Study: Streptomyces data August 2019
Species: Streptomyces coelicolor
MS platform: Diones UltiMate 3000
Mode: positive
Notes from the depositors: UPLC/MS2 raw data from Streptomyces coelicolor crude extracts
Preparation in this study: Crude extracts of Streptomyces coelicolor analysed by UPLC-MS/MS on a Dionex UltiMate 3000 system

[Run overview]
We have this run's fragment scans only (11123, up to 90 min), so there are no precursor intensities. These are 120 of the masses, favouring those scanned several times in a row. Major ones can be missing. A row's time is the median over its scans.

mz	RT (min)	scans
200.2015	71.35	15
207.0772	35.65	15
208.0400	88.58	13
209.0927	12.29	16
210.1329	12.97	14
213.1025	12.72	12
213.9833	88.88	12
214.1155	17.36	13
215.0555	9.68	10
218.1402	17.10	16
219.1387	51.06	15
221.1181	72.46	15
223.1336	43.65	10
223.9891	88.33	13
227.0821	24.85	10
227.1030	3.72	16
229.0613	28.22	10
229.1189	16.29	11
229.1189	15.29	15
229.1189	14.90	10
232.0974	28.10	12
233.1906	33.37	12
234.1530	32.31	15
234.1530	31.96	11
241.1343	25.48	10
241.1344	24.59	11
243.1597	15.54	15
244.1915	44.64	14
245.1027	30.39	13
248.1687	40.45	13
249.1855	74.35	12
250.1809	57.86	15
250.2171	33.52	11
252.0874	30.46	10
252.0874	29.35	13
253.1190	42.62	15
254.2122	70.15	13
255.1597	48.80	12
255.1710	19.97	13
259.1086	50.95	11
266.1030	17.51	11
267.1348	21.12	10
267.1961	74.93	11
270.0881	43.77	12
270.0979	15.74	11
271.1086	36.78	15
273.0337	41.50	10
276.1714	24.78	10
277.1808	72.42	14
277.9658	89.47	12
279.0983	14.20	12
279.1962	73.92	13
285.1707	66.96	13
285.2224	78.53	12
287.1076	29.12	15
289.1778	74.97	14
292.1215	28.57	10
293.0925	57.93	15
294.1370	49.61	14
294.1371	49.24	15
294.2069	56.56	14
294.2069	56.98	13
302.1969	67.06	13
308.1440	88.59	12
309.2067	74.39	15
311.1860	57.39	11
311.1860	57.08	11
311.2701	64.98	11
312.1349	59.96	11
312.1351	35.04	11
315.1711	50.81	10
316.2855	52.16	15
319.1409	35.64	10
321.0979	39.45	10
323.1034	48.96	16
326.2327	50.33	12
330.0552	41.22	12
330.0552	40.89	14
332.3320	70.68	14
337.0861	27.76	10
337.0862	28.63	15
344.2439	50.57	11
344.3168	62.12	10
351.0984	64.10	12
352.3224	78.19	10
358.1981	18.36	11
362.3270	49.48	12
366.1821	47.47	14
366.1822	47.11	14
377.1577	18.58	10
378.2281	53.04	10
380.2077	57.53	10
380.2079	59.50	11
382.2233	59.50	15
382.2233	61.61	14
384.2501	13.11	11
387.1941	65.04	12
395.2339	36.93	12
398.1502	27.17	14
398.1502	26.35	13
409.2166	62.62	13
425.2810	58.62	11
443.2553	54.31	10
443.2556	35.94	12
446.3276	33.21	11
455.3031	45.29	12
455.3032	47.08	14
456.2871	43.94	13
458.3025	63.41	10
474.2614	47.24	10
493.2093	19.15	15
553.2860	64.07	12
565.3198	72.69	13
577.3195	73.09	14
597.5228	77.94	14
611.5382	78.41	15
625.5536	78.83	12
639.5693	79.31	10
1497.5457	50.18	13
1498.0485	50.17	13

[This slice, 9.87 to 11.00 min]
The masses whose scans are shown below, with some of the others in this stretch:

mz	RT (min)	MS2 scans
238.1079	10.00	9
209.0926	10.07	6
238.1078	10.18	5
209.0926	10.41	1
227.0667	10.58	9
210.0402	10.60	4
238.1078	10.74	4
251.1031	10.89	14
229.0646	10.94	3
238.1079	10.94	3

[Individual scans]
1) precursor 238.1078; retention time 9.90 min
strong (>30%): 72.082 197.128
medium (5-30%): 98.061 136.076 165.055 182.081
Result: Likely formula C12H15NO4 ([M+H]+, ion C12H16NO4+). Some main peaks are unassigned, so the spectrum may be mixed.

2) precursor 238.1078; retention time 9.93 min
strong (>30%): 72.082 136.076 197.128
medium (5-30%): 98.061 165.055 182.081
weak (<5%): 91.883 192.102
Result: Likely formula C12H15NO4 ([M+H]+, ion C12H16NO4+). Some main peaks are unassigned, so the spectrum may be mixed.

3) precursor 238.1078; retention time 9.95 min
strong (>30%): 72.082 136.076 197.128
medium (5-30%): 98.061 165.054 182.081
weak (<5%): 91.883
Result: Likely formula C12H15NO4 ([M+H]+, ion C12H16NO4+). Some main peaks are unassigned, so the spectrum may be mixed.

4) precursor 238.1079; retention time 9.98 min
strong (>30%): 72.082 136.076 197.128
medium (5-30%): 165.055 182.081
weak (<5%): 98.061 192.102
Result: Likely formula C12H15NO4 ([M+H]+, ion C12H16NO4+). Some main peaks are unassigned, so the spectrum may be mixed.

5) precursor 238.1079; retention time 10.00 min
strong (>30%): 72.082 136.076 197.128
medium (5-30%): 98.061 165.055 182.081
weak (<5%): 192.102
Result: Likely formula C12H15NO4 ([M+H]+, ion C12H16NO4+). (p = 0.97). Class: Carboxylic acids and derivatives.
Structure candidates for C12H15NO4 [M+H]+, most likely first: 3-(4-hydroxyphenyl)-2-(propanoylamino)propanoic acid, CCC(=O)NC(Cc1ccc(O)cc1)C(=O)O: 20% | something else: 80%
Peak formulas, by exact mass: 72.082: C4H10N+ | 98.061: C5H8NO+ | 136.076: C8H10NO+ | 165.055: C9H9O3+ | 182.081: C9H12NO3+

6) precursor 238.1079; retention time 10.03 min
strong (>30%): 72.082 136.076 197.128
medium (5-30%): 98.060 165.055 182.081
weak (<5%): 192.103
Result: Likely formula C12H15NO4 ([M+H]+, ion C12H16NO4+). Some main peaks are unassigned, so the spectrum may be mixed.

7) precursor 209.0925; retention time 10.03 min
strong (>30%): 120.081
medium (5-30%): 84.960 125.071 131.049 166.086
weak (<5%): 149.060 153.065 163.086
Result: Tentatively N-carbamoylphenylalanine, NC(=O)NC(Cc1ccccc1)C(=O)O (C10H12N2O3, [M+H]+). (p = 0.68).
Structure candidates for C10H12N2O3 [M+H]+, most likely first: N-carbamoylphenylalanine, NC(=O)NC(Cc1ccccc1)C(=O)O: 68% | something else: 32%
Peak formulas, by exact mass: 120.081: C8H10N+ | 125.071: C6H9N2O+ | 131.049: C9H7O+ | 163.086: C9H11N2O+ | 166.086: C9H12NO2+

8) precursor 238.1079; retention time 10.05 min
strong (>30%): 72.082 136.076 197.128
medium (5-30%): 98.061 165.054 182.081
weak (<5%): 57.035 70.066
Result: Likely formula C12H15NO4 ([M+H]+, ion C12H16NO4+). (p = 0.97).
Structure candidates for C12H15NO4 [M+H]+, most likely first: 3-(4-hydroxyphenyl)-2-(propanoylamino)propanoic acid, CCC(=O)NC(Cc1ccc(O)cc1)C(=O)O: 20% | something else: 80%
Peak formulas, by exact mass: 72.082: C4H10N+ | 98.061: C5H8NO+ | 136.076: C8H10NO+ | 165.054: C9H9O3+ | 182.081: C9H12NO3+

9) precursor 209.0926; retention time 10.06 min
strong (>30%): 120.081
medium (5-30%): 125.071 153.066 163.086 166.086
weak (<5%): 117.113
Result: Tentatively N-carbamoylphenylalanine, NC(=O)NC(Cc1ccccc1)C(=O)O (C10H12N2O3, [M+H]+). (p = 0.68).
Structure candidates for C10H12N2O3 [M+H]+, most likely first: N-carbamoylphenylalanine, NC(=O)NC(Cc1ccccc1)C(=O)O: 68% | something else: 32%
Peak formulas, by exact mass: 120.081: C8H10N+ | 125.071: C6H9N2O+ | 153.066: C7H9N2O2+ | 163.086: C9H11N2O+ | 166.086: C9H12NO2+

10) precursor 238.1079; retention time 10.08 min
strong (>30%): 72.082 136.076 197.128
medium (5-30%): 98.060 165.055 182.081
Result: Likely formula C12H15NO4 ([M+H]+, ion C12H16NO4+). Some main peaks are unassigned, so the spectrum may be mixed.

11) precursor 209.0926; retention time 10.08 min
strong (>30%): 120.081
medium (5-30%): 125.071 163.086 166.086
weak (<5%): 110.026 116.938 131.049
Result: Tentatively N-carbamoylphenylalanine, NC(=O)NC(Cc1ccccc1)C(=O)O (C10H12N2O3, [M+H]+). (p = 0.68). Class: Carboxylic acids and derivatives.
Structure candidates for C10H12N2O3 [M+H]+, most likely first: N-carbamoylphenylalanine, NC(=O)NC(Cc1ccccc1)C(=O)O: 68% | something else: 32%
Peak formulas, by exact mass: 120.081: C8H10N+ | 125.071: C6H9N2O+ | 131.049: C9H7O+ | 163.086: C9H11N2O+ | 166.086: C9H12NO2+

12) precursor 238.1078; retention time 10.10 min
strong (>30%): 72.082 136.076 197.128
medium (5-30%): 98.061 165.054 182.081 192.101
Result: Likely formula C12H15NO4 ([M+H]+, ion C12H16NO4+). Some main peaks are unassigned, so the spectrum may be mixed.

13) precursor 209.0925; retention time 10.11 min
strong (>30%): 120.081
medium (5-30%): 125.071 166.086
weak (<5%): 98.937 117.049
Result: Tentatively N-carbamoylphenylalanine, NC(=O)NC(Cc1ccccc1)C(=O)O or a related isomer (C10H12N2O3, [M+H]+). (p = 0.51). Class: Carboxylic acids and derivatives.
Structure candidates for C10H12N2O3 [M+H]+, most likely first: N-carbamoylphenylalanine, NC(=O)NC(Cc1ccccc1)C(=O)O: 43% | something else: 57%
Peak formulas, by exact mass: 120.081: C8H10N+ | 125.071: C6H9N2O+ | 166.086: C9H12NO2+

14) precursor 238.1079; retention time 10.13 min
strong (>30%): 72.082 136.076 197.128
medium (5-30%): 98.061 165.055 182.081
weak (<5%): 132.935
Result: Likely formula C12H15NO4 ([M+H]+, ion C12H16NO4+). (p = 0.97).
Structure candidates for C12H15NO4 [M+H]+, most likely first: 3-(4-hydroxyphenyl)-2-(propanoylamino)propanoic acid, CCC(=O)NC(Cc1ccc(O)cc1)C(=O)O: 20% | something else: 80%
Peak formulas, by exact mass: 72.082: C4H10N+ | 98.061: C5H8NO+ | 136.076: C8H10NO+ | 165.055: C9H9O3+ | 182.081: C9H12NO3+

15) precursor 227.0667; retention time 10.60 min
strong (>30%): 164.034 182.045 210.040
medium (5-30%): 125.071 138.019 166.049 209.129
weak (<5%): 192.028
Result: Likely formula C9H10N2O5 ([M+H]+, ion C9H11N2O5+). (p = 0.96). Class: Carboxylic acids and derivatives.
Peak formulas, by exact mass: 125.071: C6H9N2O+ | 138.019: C6H4NO3+ | 164.034: C8H6NO3+ | 166.049: C8H8NO3+ | 182.045: C8H8NO4+ | 210.040: C9H8NO5+

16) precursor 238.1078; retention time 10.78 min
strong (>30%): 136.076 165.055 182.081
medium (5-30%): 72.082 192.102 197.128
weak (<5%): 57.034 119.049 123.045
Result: [M+H]+ of C12H15NO4; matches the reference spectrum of CCC(=O)NC(Cc1ccc(O)cc1)C(=O)O.
Peak formulas, by exact mass: 57.034: C3H5O+ | 119.049: C8H7O+ | 123.045: C7H7O2+ | 136.076: C8H10NO+ tyrosine immonium | 165.055: C9H9O3+ (piece *C(Cc1ccc(O)cc1)C(=O)O) | 182.081: C9H12NO3+ (piece *NC(Cc1ccc(O)cc1)C(=O)O) | 192.102: C11H14NO2+

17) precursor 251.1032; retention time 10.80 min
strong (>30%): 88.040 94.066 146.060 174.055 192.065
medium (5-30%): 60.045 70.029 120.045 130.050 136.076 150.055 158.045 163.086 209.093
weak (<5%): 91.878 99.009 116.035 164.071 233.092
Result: C12H14N2O4, [M+H]+, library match (level 2). SMILES CC(=O)NC(CC(=O)c1ccccc1N)C(=O)O.
Peak formulas, by exact mass: 60.045: C2H6NO+ | 70.029: C3H4NO+ | 88.040: C3H6NO2+ | 94.066: C6H8N+ (piece *c1ccccc1N) | 99.009: C4H3O3+ | 116.035: C4H6NO3+ (piece *C(NC(C)=O)C(=O)O) | 120.045: C7H6NO+ (piece *C(=O)c1ccccc1N) | 130.050: C5H8NO3+ (piece *CC(NC(C)=O)C(=O)O) | 136.076: C8H10NO+ (piece *CC(=O)c1ccccc1N) | 146.060: C9H8NO+ | 150.055: C8H8NO2+ | 158.045: C6H8NO4+ (piece *C(=O)CC(NC(C)=O)C(=O)O) | 163.086: C9H11N2O+ | 164.071: C9H10NO2+ | 174.055: C10H8NO2+ | 192.065: C10H10NO3+ (piece *C(CC(=O)c1ccccc1N)C(=O)O) | 209.093: C10H13N2O3+ | 233.092: C12H13N2O3+

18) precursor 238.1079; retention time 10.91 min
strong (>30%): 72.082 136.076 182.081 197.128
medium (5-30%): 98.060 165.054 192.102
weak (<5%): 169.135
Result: Likely formula C12H15NO4 ([M+H]+, ion C12H16NO4+). (p = 0.97).
Structure candidates for C12H15NO4 [M+H]+, most likely first: 3-(4-hydroxyphenyl)-2-(propanoylamino)propanoic acid, CCC(=O)NC(Cc1ccc(O)cc1)C(=O)O: 20% | something else: 80%
Peak formulas, by exact mass: 72.082: C4H10N+ | 98.060: C5H8NO+ | 136.076: C8H10NO+ | 165.054: C9H9O3+ | 182.081: C9H12NO3+ | 192.102: C11H14NO2+

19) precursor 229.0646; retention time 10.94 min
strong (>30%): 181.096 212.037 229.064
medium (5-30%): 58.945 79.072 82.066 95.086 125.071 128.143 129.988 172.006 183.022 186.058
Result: Ion formula C9H13N2O3S+; adduct and structure open. (p = 0.98).
Peak formulas, by exact mass: 82.066: C5H8N+ | 95.086: C7H11+ | 125.071: C6H9N2O+ | 172.006: C6H6NO3S+ | 181.096: C9H13N2O2+ | 183.022: C7H7N2O2S+ | 186.058: C8H12NO2S+ | 212.037: C9H10NO3S+ | 229.064: C9H13N2O3S+ (precursor)

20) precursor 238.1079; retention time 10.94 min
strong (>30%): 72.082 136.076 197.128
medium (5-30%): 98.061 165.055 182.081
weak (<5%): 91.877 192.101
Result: Likely formula C12H15NO4 ([M+H]+, ion C12H16NO4+). Some main peaks are unassigned, so the spectrum may be mixed.

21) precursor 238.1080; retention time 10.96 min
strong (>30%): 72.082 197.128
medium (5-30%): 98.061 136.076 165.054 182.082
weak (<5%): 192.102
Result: Likely formula C12H15NO4 ([M+H]+, ion C12H16NO4+). Some main peaks are unassigned, so the spectrum may be mixed.

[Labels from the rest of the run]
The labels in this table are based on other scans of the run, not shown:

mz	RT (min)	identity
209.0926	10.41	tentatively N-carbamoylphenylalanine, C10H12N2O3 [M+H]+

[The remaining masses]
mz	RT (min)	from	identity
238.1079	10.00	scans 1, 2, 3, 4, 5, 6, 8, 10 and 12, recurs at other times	probably C12H15NO4 [M+H]+ (the spectrum may be mixed) (perhaps background, or a peak's tail)
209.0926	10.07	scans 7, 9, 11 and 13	tentatively N-carbamoylphenylalanine, C10H12N2O3 [M+H]+
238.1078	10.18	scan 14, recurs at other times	probably C12H15NO4 [M+H]+ (perhaps background, or a peak's tail)
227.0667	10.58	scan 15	probably C9H10N2O5 [M+H]+
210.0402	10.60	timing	probably [M+H-NH3]+ of the molecule that gives 227.0667 (C9H10N2O5)
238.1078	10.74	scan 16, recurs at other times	putatively CCC(=O)NC(Cc1ccc(O)cc1)C(=O)O, C12H15NO4 [M+H]+ (perhaps background, or a peak's tail)
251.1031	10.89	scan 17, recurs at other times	putatively CC(=O)NC(CC(=O)c1ccccc1N)C(=O)O, C12H14N2O4 [M+H]+ (perhaps background, or a peak's tail)
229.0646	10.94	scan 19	C9H13N2O3S+
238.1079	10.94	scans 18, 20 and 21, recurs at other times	probably C12H15NO4 [M+H]+ (perhaps background, or a peak's tail)

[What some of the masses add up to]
- At 10.58 min, 2 masses probably come from one molecule, C9H10N2O5: 227.0667 [M+H]+ and 210.0402 [M+H-NH3]+.